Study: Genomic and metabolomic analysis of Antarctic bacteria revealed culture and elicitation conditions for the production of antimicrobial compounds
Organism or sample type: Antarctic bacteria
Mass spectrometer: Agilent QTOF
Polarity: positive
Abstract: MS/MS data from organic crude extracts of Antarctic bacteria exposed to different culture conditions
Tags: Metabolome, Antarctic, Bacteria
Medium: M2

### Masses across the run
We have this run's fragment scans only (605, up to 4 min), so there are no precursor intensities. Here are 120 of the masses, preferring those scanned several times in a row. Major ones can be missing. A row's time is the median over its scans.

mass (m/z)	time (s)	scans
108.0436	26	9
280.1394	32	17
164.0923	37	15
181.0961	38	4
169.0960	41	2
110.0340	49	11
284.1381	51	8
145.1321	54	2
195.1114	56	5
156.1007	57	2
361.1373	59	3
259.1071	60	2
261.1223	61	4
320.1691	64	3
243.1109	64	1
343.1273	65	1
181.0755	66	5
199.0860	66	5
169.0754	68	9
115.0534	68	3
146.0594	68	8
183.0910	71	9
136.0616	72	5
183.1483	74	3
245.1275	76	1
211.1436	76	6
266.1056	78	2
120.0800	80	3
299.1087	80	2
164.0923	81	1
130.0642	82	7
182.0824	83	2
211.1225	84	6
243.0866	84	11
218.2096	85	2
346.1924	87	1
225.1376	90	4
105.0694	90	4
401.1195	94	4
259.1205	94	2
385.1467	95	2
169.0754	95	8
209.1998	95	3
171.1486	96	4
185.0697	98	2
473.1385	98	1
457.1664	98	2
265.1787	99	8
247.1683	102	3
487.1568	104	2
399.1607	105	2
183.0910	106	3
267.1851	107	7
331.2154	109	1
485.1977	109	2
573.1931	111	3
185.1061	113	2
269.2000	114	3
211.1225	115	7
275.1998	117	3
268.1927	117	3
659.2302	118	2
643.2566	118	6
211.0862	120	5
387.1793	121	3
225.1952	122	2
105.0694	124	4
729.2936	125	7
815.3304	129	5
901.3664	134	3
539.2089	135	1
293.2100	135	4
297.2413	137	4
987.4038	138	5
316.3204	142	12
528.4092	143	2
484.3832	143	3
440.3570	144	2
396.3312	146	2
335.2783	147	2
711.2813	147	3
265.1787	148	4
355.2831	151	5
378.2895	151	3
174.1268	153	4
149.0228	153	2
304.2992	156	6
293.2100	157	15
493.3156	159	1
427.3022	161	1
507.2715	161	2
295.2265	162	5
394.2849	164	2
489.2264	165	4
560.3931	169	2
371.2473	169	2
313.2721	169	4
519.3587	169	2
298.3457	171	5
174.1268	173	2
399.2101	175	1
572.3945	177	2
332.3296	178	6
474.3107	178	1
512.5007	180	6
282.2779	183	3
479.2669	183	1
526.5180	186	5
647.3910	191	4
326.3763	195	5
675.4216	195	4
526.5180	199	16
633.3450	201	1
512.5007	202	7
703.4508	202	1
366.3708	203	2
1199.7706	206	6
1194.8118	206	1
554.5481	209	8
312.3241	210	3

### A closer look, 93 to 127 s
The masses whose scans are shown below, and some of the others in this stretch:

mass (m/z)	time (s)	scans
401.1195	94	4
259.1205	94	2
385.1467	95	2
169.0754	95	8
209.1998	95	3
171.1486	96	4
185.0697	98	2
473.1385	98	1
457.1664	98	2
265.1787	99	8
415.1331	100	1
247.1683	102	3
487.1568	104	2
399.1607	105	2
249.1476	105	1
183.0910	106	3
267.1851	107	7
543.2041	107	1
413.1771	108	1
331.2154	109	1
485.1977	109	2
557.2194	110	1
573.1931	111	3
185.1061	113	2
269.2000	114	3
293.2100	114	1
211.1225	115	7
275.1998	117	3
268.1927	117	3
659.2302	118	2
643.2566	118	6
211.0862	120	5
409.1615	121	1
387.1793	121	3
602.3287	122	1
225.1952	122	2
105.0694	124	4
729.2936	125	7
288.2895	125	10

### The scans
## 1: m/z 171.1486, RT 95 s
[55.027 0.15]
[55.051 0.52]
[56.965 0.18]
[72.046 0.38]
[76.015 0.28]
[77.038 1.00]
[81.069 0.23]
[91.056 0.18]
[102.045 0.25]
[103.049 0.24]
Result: Ion formula C9H19N2O+; adduct and structure open. A better scan would help confirm this. Much of the strong signal is not assigned to this ion.

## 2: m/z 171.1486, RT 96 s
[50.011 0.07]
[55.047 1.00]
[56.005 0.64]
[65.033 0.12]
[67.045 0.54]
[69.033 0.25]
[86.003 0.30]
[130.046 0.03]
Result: Ion formula C9H19N2O+; adduct and structure open. A better scan would help confirm this. Much of the strong signal is not assigned to this ion.

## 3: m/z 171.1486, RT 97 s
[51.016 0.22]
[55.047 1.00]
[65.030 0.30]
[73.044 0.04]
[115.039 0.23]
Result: Ion formula C9H19N2O+; adduct and structure open. A better scan would help confirm this. Much of the strong signal is not assigned to this ion.

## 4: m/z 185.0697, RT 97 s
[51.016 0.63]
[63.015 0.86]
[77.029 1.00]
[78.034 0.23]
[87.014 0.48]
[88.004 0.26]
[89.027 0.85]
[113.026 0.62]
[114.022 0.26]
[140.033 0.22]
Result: Ion formula C11H9N2O+; adduct and structure open. A better scan would help confirm this. Much of the strong signal is not assigned to this ion.

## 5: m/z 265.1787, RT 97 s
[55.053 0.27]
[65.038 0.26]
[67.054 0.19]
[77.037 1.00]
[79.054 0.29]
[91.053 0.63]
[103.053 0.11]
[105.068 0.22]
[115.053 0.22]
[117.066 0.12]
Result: Likely formula C16H24O3 ([M+H]+, ion C16H25O3+).
Assigned peaks:
  55.053: C4H7+
  65.038: C5H5+
  67.054: C5H7+
  77.037: C6H5+
  79.054: C6H7+
  91.053: C7H7+
  103.053: C8H7+
  115.053: C9H7+

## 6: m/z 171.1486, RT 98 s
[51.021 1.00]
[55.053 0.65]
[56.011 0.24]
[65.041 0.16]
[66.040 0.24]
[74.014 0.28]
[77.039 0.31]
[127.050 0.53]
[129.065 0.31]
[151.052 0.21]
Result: Tentative composition C9H19N2O+. A better scan would help confirm this. Much of the strong signal is not assigned to this ion.

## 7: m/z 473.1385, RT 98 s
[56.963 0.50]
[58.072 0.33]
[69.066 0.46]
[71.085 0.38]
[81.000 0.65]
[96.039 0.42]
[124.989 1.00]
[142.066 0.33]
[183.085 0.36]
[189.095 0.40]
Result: Small ions: 71.085 C5H11+.

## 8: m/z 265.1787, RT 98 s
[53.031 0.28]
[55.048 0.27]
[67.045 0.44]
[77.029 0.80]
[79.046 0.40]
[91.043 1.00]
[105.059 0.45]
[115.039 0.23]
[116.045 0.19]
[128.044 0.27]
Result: Ion formula C16H25O3+; adduct and structure open. A better scan would help confirm this. Much of the strong signal is not assigned to this ion.

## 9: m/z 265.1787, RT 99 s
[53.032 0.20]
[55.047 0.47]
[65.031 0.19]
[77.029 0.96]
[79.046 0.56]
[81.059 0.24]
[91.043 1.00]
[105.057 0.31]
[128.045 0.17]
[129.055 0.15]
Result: Ion formula C16H25O3+; adduct and structure open. A better scan would help confirm this. Much of the strong signal is not assigned to this ion.

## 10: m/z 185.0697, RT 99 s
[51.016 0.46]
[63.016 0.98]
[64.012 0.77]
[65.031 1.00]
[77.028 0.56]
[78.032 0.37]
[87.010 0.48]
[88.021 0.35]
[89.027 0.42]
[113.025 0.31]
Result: Tentative composition C11H9N2O+. A better scan would help confirm this. Much of the strong signal is not assigned to this ion.

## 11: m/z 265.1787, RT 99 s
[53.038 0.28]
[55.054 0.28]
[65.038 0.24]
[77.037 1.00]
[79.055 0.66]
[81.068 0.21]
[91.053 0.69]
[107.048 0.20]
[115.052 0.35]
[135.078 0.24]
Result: Likely formula C16H24O3 ([M+H]+, ion C16H25O3+).
Assigned peaks:
  53.038: C4H5+
  55.054: C4H7+
  65.038: C5H5+
  77.037: C6H5+
  79.055: C6H7+
  91.053: C7H7+
  107.048: C7H7O+
  115.052: C9H7+

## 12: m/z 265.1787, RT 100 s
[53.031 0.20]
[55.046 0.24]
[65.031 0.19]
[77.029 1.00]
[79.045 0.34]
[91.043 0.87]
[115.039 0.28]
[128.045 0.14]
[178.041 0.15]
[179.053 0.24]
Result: Ion formula C16H25O3+; adduct and structure open. A better scan would help confirm this. Much of the strong signal is not assigned to this ion.

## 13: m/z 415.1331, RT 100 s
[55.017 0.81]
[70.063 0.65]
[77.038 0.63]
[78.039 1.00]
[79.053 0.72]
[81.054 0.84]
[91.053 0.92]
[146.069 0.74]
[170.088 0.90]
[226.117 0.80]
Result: Small ions: 55.017 C3H3O+.

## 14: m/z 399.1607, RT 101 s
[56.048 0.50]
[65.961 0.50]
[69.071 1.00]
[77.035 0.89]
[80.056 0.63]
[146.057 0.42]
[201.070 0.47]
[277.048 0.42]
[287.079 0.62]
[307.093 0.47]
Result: No annotation.

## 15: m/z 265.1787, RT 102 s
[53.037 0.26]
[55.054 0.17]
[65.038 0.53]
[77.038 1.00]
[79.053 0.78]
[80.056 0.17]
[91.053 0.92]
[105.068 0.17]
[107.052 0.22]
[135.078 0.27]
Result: Likely formula C16H24O3 ([M+H]+, ion C16H25O3+).
Assigned peaks:
  53.037: C4H5+
  55.054: C4H7+
  65.038: C5H5+
  77.038: C6H5+
  79.053: C6H7+
  91.053: C7H7+

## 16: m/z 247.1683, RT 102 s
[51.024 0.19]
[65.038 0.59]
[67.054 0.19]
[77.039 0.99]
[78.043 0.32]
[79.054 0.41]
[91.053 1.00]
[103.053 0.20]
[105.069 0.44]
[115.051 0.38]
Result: Comes out with scan 5, and together they fit one molecule, C16H24O3, as [M+H]+ there and [M+H-H2O]+ here. That would make the ion C16H23O2+.
Assigned peaks:
  51.024: C4H3+
  65.038: C5H5+
  67.054: C5H7+
  77.039: C6H5+
  79.054: C6H7+
  91.053: C7H7+
  103.053: C8H7+
  105.069: C8H9+

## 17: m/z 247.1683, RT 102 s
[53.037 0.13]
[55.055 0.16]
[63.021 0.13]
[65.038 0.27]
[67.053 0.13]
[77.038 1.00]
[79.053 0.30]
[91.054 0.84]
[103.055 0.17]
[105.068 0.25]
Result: Appears at about the same time as scan 5, and together they fit one molecule, C16H24O3, as [M+H]+ there and [M+H-H2O]+ here. That would make the ion C16H23O2+.
Assigned peaks:
  53.037: C4H5+
  55.055: C4H7+
  63.021: C5H3+
  65.038: C5H5+
  67.053: C5H7+
  77.038: C6H5+
  79.053: C6H7+
  91.054: C7H7+
  103.055: C8H7+

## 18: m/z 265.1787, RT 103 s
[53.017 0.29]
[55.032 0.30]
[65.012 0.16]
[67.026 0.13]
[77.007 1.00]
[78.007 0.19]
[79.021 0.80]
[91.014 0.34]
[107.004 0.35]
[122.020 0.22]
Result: Ion formula C16H25O3+; adduct and structure open. A better scan would help confirm this. Much of the strong signal is not assigned to this ion.

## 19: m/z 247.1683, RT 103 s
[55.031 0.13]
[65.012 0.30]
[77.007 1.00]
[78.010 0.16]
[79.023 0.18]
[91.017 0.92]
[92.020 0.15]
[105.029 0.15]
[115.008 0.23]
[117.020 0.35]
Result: Appears at about the same time as scan 5, and together they fit one molecule, C16H24O3, as [M+H]+ there and [M+H-H2O]+ here. That would make the ion C16H23O2+.

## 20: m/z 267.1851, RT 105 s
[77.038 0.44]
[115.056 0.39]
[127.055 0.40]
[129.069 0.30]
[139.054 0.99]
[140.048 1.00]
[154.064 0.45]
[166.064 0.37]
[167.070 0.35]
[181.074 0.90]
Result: Probably not a sample metabolite as such: calcium adduct ion, CaC14H29NO+.

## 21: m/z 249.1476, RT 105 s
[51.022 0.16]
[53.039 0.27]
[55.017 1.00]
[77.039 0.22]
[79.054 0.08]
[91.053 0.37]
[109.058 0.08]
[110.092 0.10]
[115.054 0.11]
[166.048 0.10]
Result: Likely formula C15H20O3 ([M+H]+, ion C15H21O3+).
Assigned peaks:
  51.022: C4H3+
  53.039: C4H5+
  55.017: C3H3O+
  77.039: C6H5+
  79.054: C6H7+
  91.053: C7H7+
  115.054: C9H7+

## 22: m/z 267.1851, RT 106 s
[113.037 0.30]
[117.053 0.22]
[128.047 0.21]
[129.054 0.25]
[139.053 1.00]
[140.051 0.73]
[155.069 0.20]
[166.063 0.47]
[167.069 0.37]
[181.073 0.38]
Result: Probably not a sample metabolite as such: calcium adduct ion, CaC14H29NO+.

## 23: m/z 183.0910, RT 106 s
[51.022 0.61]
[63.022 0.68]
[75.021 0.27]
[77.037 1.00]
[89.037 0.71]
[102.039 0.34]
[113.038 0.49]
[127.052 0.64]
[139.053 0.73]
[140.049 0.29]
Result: Likely formula C12H10N2 ([M+H]+, ion C12H11N2+).
Assigned peaks:
  51.022: C4H3+
  63.022: C5H3+
  77.037: C6H5+
  89.037: C7H5+ loss of C5H6N2
  113.038: C9H5+ loss of C3H6N2
  139.053: C11H7+ loss of CH4N2
  140.049: C10H6N+ loss of C2H5N
Ranked candidates for C12H10N2 [M+H]+:
  5,10-dihydrophenazine, c1ccc2c(c1)Nc1ccccc1N2: 7%
  9H-carbazol-3-amine, Nc1ccc2[nH]c3ccccc3c2c1: 5%
  other: 88%

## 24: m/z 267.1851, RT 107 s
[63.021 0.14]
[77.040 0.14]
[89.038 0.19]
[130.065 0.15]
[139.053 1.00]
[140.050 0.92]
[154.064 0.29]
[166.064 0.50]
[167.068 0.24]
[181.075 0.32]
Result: Probably not a sample metabolite as such: calcium adduct ion, CaC14H29NO+.

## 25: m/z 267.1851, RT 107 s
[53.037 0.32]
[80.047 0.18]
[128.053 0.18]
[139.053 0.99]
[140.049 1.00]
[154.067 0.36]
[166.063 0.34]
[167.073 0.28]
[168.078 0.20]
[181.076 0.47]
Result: Probably not a sample metabolite as such: calcium adduct ion, CaC14H29NO+.

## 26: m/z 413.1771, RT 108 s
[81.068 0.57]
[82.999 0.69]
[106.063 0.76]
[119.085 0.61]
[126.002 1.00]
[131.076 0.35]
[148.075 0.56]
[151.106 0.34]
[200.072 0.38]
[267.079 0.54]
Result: Small ions: 151.106 C5H15N2O3+.

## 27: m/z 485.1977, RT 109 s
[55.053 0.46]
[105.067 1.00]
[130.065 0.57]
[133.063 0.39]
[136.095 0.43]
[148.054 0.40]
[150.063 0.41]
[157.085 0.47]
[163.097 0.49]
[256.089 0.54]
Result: Tentative composition C21H34NaO11+. This ion alone may not settle the call.
Assigned peaks:
  55.053: C4H7+
  157.085: C8H13O3+
  163.097: C7H15O4+

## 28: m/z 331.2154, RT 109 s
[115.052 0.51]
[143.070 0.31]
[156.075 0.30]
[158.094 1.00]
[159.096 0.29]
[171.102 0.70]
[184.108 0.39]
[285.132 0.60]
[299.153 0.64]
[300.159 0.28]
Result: Tentative composition C23H27N2+. A better scan would help confirm this. Much of the strong signal is not assigned to this ion.

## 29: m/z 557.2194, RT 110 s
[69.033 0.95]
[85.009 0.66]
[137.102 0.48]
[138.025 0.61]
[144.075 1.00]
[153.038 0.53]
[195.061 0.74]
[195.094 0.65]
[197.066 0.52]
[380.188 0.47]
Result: Small ions: 144.075 C5H10N3O2+.

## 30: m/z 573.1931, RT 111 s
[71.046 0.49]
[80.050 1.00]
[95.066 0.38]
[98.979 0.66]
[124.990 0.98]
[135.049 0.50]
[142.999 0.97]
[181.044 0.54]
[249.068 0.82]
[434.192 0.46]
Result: Small ions: 80.050 C5H6N+.

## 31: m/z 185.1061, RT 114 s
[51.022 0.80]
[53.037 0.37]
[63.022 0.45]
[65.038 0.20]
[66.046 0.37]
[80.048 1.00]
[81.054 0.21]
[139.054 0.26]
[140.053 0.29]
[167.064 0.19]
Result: Likely formula C12H12N2 ([M+H]+, ion C12H13N2+).
Assigned peaks:
  51.022: C4H3+
  53.037: C4H5+
  63.022: C5H3+
  65.038: C5H5+
  80.048: C5H6N+
  139.054: C11H7+ loss of CH6N2

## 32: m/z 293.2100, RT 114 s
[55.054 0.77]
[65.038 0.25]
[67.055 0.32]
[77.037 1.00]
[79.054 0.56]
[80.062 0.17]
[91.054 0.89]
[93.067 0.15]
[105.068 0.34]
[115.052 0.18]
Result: Likely formula C18H28O3 ([M+H]+, ion C18H29O3+).
Assigned peaks:
  55.054: C4H7+
  65.038: C5H5+
  67.055: C5H7+
  77.037: C6H5+
  79.054: C6H7+
  91.054: C7H7+
  115.052: C9H7+

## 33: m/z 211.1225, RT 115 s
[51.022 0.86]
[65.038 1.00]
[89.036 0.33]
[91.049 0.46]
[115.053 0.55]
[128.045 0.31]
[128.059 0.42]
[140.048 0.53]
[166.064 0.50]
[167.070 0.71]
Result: Likely formula C14H14N2 ([M+H]+, ion C14H15N2+).
Assigned peaks:
  51.022: C4H3+
  65.038: C5H5+
  115.053: C9H7+ loss of C5H8N2
  140.048: C10H6N+ loss of C4H9N
  166.064: C12H8N+ loss of C2H7N
Ranked candidates for C14H14N2 [M+H]+:
  N,N-diphenylaziridin-1-amine, c1ccc(N(c2ccccc2)N2CC2)cc1: 7%
  2-ethenyl-1,1-diphenylhydrazine, C=CNN(c1ccccc1)c1ccccc1: 5%
  other: 88%

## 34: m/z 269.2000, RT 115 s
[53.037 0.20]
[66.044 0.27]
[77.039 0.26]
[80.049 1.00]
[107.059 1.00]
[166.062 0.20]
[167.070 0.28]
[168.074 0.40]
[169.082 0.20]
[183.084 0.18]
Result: Likely formula C18H24N2 ([M+H]+, ion C18H25N2+). A better scan would help confirm this.
Assigned peaks:
  53.037: C4H5+
  77.039: C6H5+
  80.049: C5H6N+
  107.059: C6H7N2+
Ranked candidates for C18H24N2 [M+H]+:
  6PPD, CC(C)CC(C)Nc1ccc(Nc2ccccc2)cc1: 22%
  4-N-hexan-2-yl-1-N-phenylbenzene-1,4-diamine, CCCCC(C)Nc1ccc(Nc2ccccc2)cc1: 11%
  other: 67%

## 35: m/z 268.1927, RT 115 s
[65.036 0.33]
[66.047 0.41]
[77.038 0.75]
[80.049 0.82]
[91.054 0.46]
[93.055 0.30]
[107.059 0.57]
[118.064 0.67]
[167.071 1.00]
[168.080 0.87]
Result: Small ions: 91.054 C7H7+. Often a marker: 91.054 (benzyl or tropylium); isomers are possible.

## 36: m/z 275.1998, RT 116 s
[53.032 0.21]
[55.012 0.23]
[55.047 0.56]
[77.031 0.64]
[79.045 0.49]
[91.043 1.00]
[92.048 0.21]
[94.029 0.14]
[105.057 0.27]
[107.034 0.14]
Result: Ion formula C18H27O2+; adduct and structure open. A better scan would help confirm this. Much of the strong signal is not assigned to this ion.

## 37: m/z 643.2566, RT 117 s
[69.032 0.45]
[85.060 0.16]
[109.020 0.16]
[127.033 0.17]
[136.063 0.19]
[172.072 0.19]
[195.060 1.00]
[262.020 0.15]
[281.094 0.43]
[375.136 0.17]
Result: No annotation.

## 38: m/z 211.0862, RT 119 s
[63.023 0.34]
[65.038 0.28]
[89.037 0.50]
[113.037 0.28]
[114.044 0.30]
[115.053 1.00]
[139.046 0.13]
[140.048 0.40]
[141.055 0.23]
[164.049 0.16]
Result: Likely formula C13H10N2O ([M+H]+, ion C13H11N2O+).
Assigned peaks:
  63.023: C5H3+
  65.038: C5H5+
  89.037: C7H5+
  115.053: C9H7+ loss of C4H4N2O
  140.048: C10H6N+ loss of C3H5NO

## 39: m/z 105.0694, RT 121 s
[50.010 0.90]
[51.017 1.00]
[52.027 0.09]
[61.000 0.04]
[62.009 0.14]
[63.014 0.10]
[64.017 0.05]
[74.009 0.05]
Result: Ion formula C8H9+; adduct and structure open. Much of the strong signal is not assigned to this ion.

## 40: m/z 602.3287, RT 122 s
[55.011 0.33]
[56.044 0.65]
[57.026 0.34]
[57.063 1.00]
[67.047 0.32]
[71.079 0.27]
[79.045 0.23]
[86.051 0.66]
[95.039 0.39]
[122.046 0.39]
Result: Unassigned.

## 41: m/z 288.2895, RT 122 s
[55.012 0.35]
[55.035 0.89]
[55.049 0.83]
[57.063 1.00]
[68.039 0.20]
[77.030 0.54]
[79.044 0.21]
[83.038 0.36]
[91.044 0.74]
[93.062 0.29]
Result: Ion formula C17H38NO2+; adduct and structure open. A better scan would help confirm this. Much of the strong signal is not assigned to this ion.

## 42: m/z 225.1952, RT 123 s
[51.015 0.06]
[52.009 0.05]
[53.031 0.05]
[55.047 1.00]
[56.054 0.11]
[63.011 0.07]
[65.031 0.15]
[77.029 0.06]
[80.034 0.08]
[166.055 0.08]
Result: Ion formula C13H25N2O+; adduct and structure open. A better scan would help confirm this. Much of the strong signal is not assigned to this ion.

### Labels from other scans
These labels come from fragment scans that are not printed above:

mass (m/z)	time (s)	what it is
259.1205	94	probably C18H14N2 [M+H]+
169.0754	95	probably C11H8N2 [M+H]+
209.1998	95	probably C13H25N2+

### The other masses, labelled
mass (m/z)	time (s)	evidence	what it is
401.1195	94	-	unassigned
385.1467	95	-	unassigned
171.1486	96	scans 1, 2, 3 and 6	probably C9H19N2O+ (the spectrum may be mixed)
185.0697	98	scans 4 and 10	probably C11H9N2O+ (the spectrum may be mixed)
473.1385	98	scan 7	unassigned
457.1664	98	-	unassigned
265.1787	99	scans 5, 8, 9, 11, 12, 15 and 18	probably C16H24O3 [M+H]+
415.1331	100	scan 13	unassigned
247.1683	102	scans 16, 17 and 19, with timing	probably [M+H-H2O]+ of the molecule that gives 265.1787 (C16H24O3)
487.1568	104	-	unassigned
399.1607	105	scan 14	unassigned
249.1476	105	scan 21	probably C15H20O3 [M+H]+
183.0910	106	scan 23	probably C12H10N2 [M+H]+
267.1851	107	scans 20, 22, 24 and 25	probably a calcium adduct ion
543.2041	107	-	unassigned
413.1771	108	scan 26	unassigned
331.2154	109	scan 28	tentatively C23H27N2+ (the spectrum may be mixed)
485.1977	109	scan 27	tentatively C21H34NaO11+
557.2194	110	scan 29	unassigned
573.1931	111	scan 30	unassigned
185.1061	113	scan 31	probably C12H12N2 [M+H]+
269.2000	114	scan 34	probably C18H24N2 [M+H]+
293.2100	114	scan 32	probably C18H28O3 [M+H]+
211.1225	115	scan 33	probably C14H14N2 [M+H]+
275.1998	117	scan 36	probably C18H27O2+ (the spectrum may be mixed)
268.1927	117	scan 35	unassigned
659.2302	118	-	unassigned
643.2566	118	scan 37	unassigned
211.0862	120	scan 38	probably C13H10N2O [M+H]+
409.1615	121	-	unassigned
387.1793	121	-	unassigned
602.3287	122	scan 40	unassigned
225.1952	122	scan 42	probably C13H25N2O+ (the spectrum may be mixed)
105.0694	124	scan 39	probably C8H9+ (the spectrum may be mixed)
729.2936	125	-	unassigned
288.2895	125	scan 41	probably C17H38NO2+ (the spectrum may be mixed)

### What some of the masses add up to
- At 99 s, 2 masses probably come from one molecule, C16H24O3: 265.1787 [M+H]+ and 247.1683 [M+H-H2O]+.